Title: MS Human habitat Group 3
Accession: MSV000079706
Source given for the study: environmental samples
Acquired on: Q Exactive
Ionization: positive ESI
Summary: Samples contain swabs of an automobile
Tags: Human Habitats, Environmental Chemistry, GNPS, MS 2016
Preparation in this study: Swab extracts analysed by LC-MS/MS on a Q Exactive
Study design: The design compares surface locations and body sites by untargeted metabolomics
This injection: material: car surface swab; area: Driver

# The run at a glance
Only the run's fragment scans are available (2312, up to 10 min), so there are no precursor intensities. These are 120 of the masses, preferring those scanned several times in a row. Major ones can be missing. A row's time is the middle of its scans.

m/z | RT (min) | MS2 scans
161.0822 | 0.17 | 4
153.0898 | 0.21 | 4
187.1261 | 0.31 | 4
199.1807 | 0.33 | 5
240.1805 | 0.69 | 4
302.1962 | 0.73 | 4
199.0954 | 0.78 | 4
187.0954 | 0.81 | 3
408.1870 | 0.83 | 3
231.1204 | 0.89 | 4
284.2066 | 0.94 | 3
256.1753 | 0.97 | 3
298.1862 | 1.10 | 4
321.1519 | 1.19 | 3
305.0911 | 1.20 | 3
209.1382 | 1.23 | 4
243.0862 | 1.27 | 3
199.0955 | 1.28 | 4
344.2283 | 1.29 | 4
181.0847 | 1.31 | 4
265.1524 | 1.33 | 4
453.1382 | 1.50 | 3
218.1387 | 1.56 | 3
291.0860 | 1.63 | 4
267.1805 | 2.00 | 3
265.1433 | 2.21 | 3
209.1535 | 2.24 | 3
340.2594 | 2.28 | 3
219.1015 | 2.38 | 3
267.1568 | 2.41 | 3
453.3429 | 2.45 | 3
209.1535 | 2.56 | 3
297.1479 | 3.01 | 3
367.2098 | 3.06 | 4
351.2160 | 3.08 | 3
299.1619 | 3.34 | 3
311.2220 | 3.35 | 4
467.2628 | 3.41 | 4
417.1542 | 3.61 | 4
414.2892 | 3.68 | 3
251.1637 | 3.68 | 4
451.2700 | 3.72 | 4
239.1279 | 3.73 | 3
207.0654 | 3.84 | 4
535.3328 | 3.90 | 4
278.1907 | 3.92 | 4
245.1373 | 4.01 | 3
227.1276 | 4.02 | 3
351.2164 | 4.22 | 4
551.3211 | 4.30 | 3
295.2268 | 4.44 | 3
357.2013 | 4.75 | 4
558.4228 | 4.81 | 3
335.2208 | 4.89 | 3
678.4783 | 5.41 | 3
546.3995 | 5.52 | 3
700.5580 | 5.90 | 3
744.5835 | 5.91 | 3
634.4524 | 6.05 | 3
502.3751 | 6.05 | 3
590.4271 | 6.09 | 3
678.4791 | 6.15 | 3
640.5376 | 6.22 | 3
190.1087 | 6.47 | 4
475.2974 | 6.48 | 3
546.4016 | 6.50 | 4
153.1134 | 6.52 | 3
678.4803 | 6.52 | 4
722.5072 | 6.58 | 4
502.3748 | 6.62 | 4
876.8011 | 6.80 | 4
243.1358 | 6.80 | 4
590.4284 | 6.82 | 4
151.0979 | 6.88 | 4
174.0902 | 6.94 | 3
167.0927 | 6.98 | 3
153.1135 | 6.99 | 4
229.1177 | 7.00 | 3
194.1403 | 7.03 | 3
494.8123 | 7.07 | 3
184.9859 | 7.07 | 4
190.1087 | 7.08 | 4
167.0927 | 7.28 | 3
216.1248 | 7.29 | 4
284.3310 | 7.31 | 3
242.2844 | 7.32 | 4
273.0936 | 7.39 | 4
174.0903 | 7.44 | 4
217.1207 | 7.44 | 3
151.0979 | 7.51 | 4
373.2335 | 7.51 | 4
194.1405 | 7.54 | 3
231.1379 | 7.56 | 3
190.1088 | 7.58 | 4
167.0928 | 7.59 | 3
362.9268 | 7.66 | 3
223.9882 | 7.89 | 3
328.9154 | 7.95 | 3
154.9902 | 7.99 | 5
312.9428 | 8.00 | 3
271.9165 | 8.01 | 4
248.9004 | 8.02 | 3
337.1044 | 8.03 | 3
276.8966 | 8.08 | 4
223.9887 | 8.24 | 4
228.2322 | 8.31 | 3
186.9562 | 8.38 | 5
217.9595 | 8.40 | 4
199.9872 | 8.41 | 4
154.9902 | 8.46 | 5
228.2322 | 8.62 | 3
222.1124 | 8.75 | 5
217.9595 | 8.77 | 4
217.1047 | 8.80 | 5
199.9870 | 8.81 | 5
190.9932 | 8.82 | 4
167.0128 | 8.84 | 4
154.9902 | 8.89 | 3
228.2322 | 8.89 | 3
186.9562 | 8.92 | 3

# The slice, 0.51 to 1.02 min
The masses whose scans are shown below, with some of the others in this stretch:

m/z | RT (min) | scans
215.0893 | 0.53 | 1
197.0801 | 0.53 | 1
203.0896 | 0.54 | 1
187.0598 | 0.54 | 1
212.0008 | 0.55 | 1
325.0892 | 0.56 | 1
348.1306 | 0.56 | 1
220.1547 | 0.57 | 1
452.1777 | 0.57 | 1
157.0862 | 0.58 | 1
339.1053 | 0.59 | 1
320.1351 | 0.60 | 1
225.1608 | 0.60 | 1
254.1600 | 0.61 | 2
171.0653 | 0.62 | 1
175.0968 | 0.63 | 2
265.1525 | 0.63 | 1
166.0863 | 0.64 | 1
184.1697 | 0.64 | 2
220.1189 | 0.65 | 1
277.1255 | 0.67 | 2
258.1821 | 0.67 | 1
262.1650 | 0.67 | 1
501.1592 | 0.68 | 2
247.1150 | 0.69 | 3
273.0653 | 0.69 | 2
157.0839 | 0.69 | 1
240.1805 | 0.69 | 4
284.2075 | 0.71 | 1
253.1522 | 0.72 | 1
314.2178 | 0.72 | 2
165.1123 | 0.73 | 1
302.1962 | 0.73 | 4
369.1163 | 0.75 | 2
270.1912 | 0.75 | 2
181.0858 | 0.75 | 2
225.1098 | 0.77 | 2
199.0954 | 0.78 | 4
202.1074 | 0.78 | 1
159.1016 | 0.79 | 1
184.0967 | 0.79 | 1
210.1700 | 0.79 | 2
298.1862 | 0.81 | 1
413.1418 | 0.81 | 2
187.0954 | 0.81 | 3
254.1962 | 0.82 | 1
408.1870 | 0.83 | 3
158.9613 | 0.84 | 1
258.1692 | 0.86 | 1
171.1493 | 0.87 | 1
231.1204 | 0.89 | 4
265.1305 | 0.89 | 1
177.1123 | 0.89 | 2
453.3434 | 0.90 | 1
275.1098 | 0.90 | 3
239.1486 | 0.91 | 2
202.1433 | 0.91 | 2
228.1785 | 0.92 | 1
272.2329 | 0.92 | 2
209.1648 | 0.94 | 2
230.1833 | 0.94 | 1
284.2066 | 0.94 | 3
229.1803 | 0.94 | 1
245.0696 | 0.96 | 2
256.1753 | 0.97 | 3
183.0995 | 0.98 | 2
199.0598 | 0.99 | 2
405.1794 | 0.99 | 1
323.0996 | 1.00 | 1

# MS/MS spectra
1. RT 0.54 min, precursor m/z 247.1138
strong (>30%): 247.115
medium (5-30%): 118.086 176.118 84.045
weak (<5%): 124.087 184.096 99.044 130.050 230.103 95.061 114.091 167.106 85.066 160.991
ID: No confident formula. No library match.

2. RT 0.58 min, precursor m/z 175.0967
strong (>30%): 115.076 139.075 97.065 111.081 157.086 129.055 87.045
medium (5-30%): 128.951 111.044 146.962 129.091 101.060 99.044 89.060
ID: Composition C8H15O4+; not identified further. Estimated probability 1.00.
Fragment ions:
- 87.045: C4H7O2+
- 89.060: C4H9O2+
- 97.065: C6H9O+
- 99.044: C5H7O2+
- 101.060: C5H9O2+
- 111.044: C6H7O2+
- 111.081: C7H11O+
- 115.076: C6H11O2+
- 129.055: C6H9O3+
- 129.091: C7H13O2+
- 139.075: C8H11O2+
- 157.086: C8H13O3+

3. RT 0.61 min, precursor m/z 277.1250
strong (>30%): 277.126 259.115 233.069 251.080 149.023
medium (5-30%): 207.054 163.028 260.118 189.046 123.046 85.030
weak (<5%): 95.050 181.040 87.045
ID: Reads as calcium adduct ion (CaC10H25N2O2S+). Estimated probability 0.53.

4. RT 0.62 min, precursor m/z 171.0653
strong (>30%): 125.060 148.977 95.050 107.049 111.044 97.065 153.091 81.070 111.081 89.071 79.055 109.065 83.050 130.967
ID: Composition C8H11O4+; not identified further. May be an in-source fragment. Estimated probability 1.00.
Fragment ions:
- 79.055: C6H7+
- 81.070: C6H9+
- 83.050: C5H7O+
- 95.050: C6H7O+
- 97.065: C6H9O+
- 107.049: C7H7O+
- 109.065: C7H9O+
- 111.044: C6H7O2+
- 125.060: C7H9O2+

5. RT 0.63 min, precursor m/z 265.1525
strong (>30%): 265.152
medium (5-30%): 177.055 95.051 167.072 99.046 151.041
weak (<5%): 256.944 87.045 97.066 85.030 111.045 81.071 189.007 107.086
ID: Composition C12H22N2NaO3+; not identified further. This ion alone may not settle the call.

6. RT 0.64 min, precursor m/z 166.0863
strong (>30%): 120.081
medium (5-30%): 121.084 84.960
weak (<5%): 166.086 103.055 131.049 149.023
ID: Composition C9H12NO2+; not identified further. Estimated probability 1.00.
Fragment ions:
- 120.081: C8H10N+
- 166.086: C9H12NO2+ (precursor)

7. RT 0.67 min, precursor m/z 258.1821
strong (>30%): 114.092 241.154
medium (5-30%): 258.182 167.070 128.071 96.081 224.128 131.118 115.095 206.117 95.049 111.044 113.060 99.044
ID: Likely formula C12H23N3O3 ([M+H]+, ion C12H24N3O3+). Estimated probability 0.92.
Candidates for C12H23N3O3 [M+H]+, with the chance of each:
- NC(=O)CCCCCNC(=O)CCCCC(N)=O (in silico), p=0.18
- not listed, p=0.82
Fragment ions:
- 95.049: C6H7O+
- 96.081: C6H10N+
- 99.044: C5H7O2+
- 111.044: C6H7O2+
- 113.060: C6H9O2+
- 114.092: C6H12NO+
- 128.071: C6H10NO2+
- 131.118: C6H15N2O+
- 241.154: C12H21N2O3+
- 258.182: C12H24N3O3+ (precursor)

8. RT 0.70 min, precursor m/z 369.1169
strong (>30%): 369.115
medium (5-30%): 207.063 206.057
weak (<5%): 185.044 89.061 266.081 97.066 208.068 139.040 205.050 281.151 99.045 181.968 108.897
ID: Ion formula probably C15H22NaO9+. Estimated probability 0.73.
Fragment ions:
- 185.044: C8H9O5+
- 207.063: C9H12NaO4+
- 369.115: C15H22NaO9+ (precursor)

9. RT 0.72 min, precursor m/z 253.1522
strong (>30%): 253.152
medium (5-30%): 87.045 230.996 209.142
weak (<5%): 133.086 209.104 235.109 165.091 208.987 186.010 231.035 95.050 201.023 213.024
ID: Composition C11H22N2NaO3+; not identified further. This ion alone may not settle the call.

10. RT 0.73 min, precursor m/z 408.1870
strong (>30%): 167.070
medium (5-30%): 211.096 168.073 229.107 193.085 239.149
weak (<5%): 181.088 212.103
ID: [M+NH4]+ of C17H26O10; a weak lead is COc1cc(CC(O)CO)cc(OC)c1OC1OC(CO)C(O)C(O)C1O or something close to it. Estimated probability 0.53.
Fragment ions:
- 167.070: C9H11O3+
- 193.085: C11H13O3+
- 211.096: C11H15O4+
- 229.107: C11H17O5+
- 239.149: C10H23O6+

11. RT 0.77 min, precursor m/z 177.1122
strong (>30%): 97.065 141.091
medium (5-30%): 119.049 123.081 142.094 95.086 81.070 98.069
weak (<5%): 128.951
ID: Likely formula C8H16O4 ([M+H]+, ion C8H17O4+). Estimated probability 0.97.
Candidates for C8H16O4 [M+H]+, with the chance of each:
- CC(O)C1(O)CCC(O)OC1C (in silico), p=0.18
- 2,3-Dihydropyrenophorolic acid, CC(O)CCC(O)CCC(=O)O, p=0.04
- not listed, p=0.78
Fragment ions:
- 81.070: C6H9+
- 95.086: C7H11+
- 97.065: C6H9O+
- 123.081: C8H11O+
- 141.091: C8H13O2+

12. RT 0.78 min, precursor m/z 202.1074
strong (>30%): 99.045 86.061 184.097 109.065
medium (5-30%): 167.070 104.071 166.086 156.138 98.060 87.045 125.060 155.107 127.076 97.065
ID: Composition C9H16NO4+; not identified further. Estimated probability 1.00.
Fragment ions:
- 86.061: C4H8NO+
- 87.045: C4H7O2+
- 97.065: C6H9O+
- 98.060: C5H8NO+
- 99.045: C5H7O2+
- 104.071: C4H10NO2+
- 109.065: C7H9O+
- 125.060: C7H9O2+
- 127.076: C7H11O2+
- 166.086: C9H12NO2+
- 167.070: C9H11O3+
- 184.097: C9H14NO3+

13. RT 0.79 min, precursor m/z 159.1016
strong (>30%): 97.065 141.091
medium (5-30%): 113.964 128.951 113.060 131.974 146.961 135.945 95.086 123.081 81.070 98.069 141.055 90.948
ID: Likely formula C8H14O3 ([M+H]+, ion C8H15O3+). Estimated probability 0.96.
Fragment ions:
- 81.070: C6H9+
- 95.086: C7H11+
- 97.065: C6H9O+
- 113.060: C6H9O2+
- 123.081: C8H11O+
- 141.091: C8H13O2+

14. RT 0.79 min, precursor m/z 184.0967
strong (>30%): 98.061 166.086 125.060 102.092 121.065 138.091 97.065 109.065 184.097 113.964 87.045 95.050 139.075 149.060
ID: Composition C9H14NO3+; not identified further. Estimated probability 1.00.
Fragment ions:
- 87.045: C4H7O2+
- 95.050: C6H7O+
- 97.065: C6H9O+
- 98.061: C5H8NO+
- 102.092: C5H12NO+
- 109.065: C7H9O+
- 121.065: C8H9O+
- 125.060: C7H9O2+
- 138.091: C8H12NO+
- 139.075: C8H11O2+
- 149.060: C9H9O2+
- 166.086: C9H12NO2+
- 184.097: C9H14NO3+ (precursor)

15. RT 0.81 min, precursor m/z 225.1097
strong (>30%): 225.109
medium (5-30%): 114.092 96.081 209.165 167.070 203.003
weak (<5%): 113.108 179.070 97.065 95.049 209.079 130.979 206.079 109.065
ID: Ion formula probably C10H18NaO4+. A better scan would help confirm this.

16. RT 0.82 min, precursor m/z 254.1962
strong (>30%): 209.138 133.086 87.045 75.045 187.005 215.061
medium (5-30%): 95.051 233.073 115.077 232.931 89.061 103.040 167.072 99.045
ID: Losses from the precursor: C2H7N to 209.138. No confident formula. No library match.

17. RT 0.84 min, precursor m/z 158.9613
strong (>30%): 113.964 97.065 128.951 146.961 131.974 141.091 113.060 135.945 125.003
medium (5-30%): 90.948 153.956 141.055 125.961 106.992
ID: Reads as salt cluster ion. Estimated probability 0.80.

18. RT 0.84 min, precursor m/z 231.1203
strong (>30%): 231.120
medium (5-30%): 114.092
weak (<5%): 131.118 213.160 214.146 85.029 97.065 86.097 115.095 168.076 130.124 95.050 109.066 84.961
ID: Ion formula probably C9H20NaO5+. This ion alone may not settle the call.

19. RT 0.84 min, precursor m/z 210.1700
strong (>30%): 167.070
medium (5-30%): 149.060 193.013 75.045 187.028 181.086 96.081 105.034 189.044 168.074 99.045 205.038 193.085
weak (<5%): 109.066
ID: No confident formula. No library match.

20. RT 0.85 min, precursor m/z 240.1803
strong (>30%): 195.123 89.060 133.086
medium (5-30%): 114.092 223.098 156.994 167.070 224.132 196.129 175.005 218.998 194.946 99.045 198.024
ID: Ion formula probably C10H26NO5+. Estimated probability 0.58.
Fragment ions:
- 89.060: C4H9O2+
- 114.092: C6H12NO+
- 195.123: C8H19O5+

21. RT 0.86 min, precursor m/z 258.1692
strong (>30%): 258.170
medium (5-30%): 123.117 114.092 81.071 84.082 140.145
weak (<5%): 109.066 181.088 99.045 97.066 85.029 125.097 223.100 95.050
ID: Ion formula probably C13H24NO4+. Estimated probability 0.82.
Fragment ions:
- 85.029: C4H5O2+
- 95.050: C6H7O+
- 97.066: C6H9O+
- 114.092: C6H12NO+
- 123.117: C9H15+
- 125.097: C8H13O+
- 258.170: C13H24NO4+ (precursor)

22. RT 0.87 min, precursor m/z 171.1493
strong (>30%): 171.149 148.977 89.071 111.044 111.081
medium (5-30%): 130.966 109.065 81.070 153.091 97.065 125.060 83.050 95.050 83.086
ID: Ion formula probably C9H19N2O+. The call may need more than this one scan. Some main peaks are unassigned, so the spectrum may be mixed.

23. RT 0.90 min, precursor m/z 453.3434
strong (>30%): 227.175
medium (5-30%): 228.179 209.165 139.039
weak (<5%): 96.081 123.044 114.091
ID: Ion formula probably C24H45N4O4+. Estimated probability 0.74.
Fragment ions:
- 96.081: C6H10N+
- 139.039: C7H7O3+
- 209.165: C12H21N2O+
- 227.175: C12H23N2O2+

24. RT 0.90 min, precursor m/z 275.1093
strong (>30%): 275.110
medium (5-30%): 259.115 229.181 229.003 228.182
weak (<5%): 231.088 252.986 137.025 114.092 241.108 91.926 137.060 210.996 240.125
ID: Ion formula probably C10H20NaO7+. A better scan would help confirm this.

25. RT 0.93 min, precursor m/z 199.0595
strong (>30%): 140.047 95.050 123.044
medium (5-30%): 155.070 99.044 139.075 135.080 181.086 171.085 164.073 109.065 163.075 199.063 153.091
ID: Composition C9H11O5+; not identified further. Estimated probability 1.00. Class: Benzene and substituted derivatives.
Fragment ions:
- 95.050: C6H7O+
- 99.044: C5H7O2+
- 109.065: C7H9O+
- 123.044: C7H7O2+
- 140.047: C7H8O3+•
- 155.070: C8H11O3+

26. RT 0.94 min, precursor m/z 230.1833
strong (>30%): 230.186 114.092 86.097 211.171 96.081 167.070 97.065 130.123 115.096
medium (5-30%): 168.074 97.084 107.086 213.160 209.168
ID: Likely formula C11H23N3O2 ([M+H]+, ion C11H24N3O2+).

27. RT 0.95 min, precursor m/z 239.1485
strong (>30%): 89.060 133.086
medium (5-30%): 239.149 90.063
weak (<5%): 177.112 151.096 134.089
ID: Composition C10H23O6+; not identified further. Estimated probability 1.00. Class: Organooxygen compounds. May be an in-source fragment.
Fragment ions:
- 89.060: C4H9O2+
- 177.112: C8H17O4+
- 239.149: C10H23O6+ (precursor)

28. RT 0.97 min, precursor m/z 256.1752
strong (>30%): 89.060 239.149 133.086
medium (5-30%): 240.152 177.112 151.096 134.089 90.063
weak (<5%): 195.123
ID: Best structure, with high confidence: pentaethylene glycol, OCCOCCOCCOCCOCCO (C10H22O6, [M+NH4]+). Estimated probability 0.91. Class: Organooxygen compounds.
Candidates for C10H22O6 [M+NH4]+, with the chance of each:
- pentaethylene glycol, OCCOCCOCCOCCOCCO, p=0.91
- not listed, p=0.09
Fragment ions:
- 89.060: C4H9O2+
- 151.096: C6H15O4+
- 177.112: C8H17O4+
- 195.123: C8H19O5+
- 239.149: C10H23O6+

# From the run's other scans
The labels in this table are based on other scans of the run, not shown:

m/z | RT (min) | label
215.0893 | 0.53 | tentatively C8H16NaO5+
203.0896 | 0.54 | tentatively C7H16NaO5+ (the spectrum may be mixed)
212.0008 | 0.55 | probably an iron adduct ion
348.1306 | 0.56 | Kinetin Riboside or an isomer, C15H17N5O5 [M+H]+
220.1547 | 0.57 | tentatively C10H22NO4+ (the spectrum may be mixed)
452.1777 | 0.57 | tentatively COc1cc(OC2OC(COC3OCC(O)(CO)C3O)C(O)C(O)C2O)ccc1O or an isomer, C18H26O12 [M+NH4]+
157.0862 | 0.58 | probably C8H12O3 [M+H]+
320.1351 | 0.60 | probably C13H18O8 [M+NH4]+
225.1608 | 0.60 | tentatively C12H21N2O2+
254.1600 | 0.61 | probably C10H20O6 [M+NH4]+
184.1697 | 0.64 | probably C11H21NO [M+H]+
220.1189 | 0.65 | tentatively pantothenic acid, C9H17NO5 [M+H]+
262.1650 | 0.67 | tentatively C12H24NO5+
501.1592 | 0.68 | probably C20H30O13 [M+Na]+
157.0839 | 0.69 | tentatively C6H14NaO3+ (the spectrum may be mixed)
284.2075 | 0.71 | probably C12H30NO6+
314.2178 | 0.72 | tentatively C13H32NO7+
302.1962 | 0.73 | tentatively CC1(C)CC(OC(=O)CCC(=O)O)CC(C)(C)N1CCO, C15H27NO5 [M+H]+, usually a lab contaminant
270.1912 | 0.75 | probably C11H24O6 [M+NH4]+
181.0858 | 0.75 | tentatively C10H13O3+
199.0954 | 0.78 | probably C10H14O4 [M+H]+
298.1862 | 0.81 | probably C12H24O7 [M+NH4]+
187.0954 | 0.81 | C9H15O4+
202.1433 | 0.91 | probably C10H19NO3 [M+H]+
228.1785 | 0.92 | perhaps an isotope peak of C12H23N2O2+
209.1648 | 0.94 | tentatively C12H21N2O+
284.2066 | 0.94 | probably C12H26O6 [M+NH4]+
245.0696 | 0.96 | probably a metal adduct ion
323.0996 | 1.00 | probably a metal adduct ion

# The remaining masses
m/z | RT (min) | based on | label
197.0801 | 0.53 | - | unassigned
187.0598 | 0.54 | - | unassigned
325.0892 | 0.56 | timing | probably [M+Na]+ of the molecule that gives 320.1351 (C13H18O8)
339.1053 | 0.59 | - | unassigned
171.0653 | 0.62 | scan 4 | C8H11O4+
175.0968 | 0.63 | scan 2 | C8H15O4+
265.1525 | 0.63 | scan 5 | probably C12H22N2NaO3+
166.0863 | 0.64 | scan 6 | C9H12NO2+
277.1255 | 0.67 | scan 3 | probably a calcium adduct ion
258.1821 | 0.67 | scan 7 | probably C12H23N3O3 [M+H]+
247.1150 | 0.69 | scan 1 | unassigned
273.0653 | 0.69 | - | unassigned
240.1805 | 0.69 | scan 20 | tentatively C10H26NO5+
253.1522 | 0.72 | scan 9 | probably C11H22N2NaO3+
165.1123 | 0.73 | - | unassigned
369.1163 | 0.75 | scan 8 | tentatively C15H22NaO9+
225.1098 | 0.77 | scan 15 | tentatively C10H18NaO4+
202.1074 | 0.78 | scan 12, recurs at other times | C9H16NO4+ (perhaps background, or a peak's tail)
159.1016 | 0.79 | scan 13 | probably C8H14O3 [M+H]+
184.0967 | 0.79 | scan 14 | C9H14NO3+
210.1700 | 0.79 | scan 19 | unassigned
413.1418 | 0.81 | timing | probably [M+Na]+ of the molecule that gives 408.1870 (tentatively COc1cc(CC(O)CO)cc(OC)c1OC1OC(CO)C(O)C(O)C1O or an isomer)
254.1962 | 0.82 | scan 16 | unassigned
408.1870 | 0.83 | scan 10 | tentatively COc1cc(CC(O)CO)cc(OC)c1OC1OC(CO)C(O)C(O)C1O or an isomer, C17H26O10 [M+NH4]+
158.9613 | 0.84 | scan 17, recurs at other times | probably a salt cluster ion (perhaps background, or a peak's tail)
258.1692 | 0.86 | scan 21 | tentatively C13H24NO4+
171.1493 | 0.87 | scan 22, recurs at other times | tentatively C9H19N2O+ (the spectrum may be mixed) (perhaps background, or a peak's tail)
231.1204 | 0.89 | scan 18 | tentatively C9H20NaO5+
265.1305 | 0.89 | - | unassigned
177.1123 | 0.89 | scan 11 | probably C8H16O4 [M+H]+
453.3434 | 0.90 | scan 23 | tentatively C24H45N4O4+
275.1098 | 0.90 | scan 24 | tentatively C10H20NaO7+
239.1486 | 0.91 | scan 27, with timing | probably [M+H]+ of the molecule that gives 256.1753 (pentaethylene glycol), usually a lab contaminant
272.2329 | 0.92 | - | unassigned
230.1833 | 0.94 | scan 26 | probably C11H23N3O2 [M+H]+
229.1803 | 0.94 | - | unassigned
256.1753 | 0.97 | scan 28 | pentaethylene glycol, C10H22O6 [M+NH4]+, usually a lab contaminant
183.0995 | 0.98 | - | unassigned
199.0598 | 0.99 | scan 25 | C9H11O5+
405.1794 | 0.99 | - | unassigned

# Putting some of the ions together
- At 0.60 min, 2 masses probably come from one molecule, C13H18O8: 320.1351 [M+NH4]+ and 325.0892 [M+Na]+.
- At 0.83 min, 2 masses probably come from one molecule, tentatively COc1cc(CC(O)CO)cc(OC)c1OC1OC(CO)C(O)C(O)C1O or an isomer (C17H26O10): 408.1870 [M+NH4]+ and 413.1418 [M+Na]+.
- At 0.97 min, 2 masses probably come from one molecule, pentaethylene glycol (C10H22O6), usually a lab contaminant: 256.1753 [M+NH4]+ and 239.1486 [M+H]+.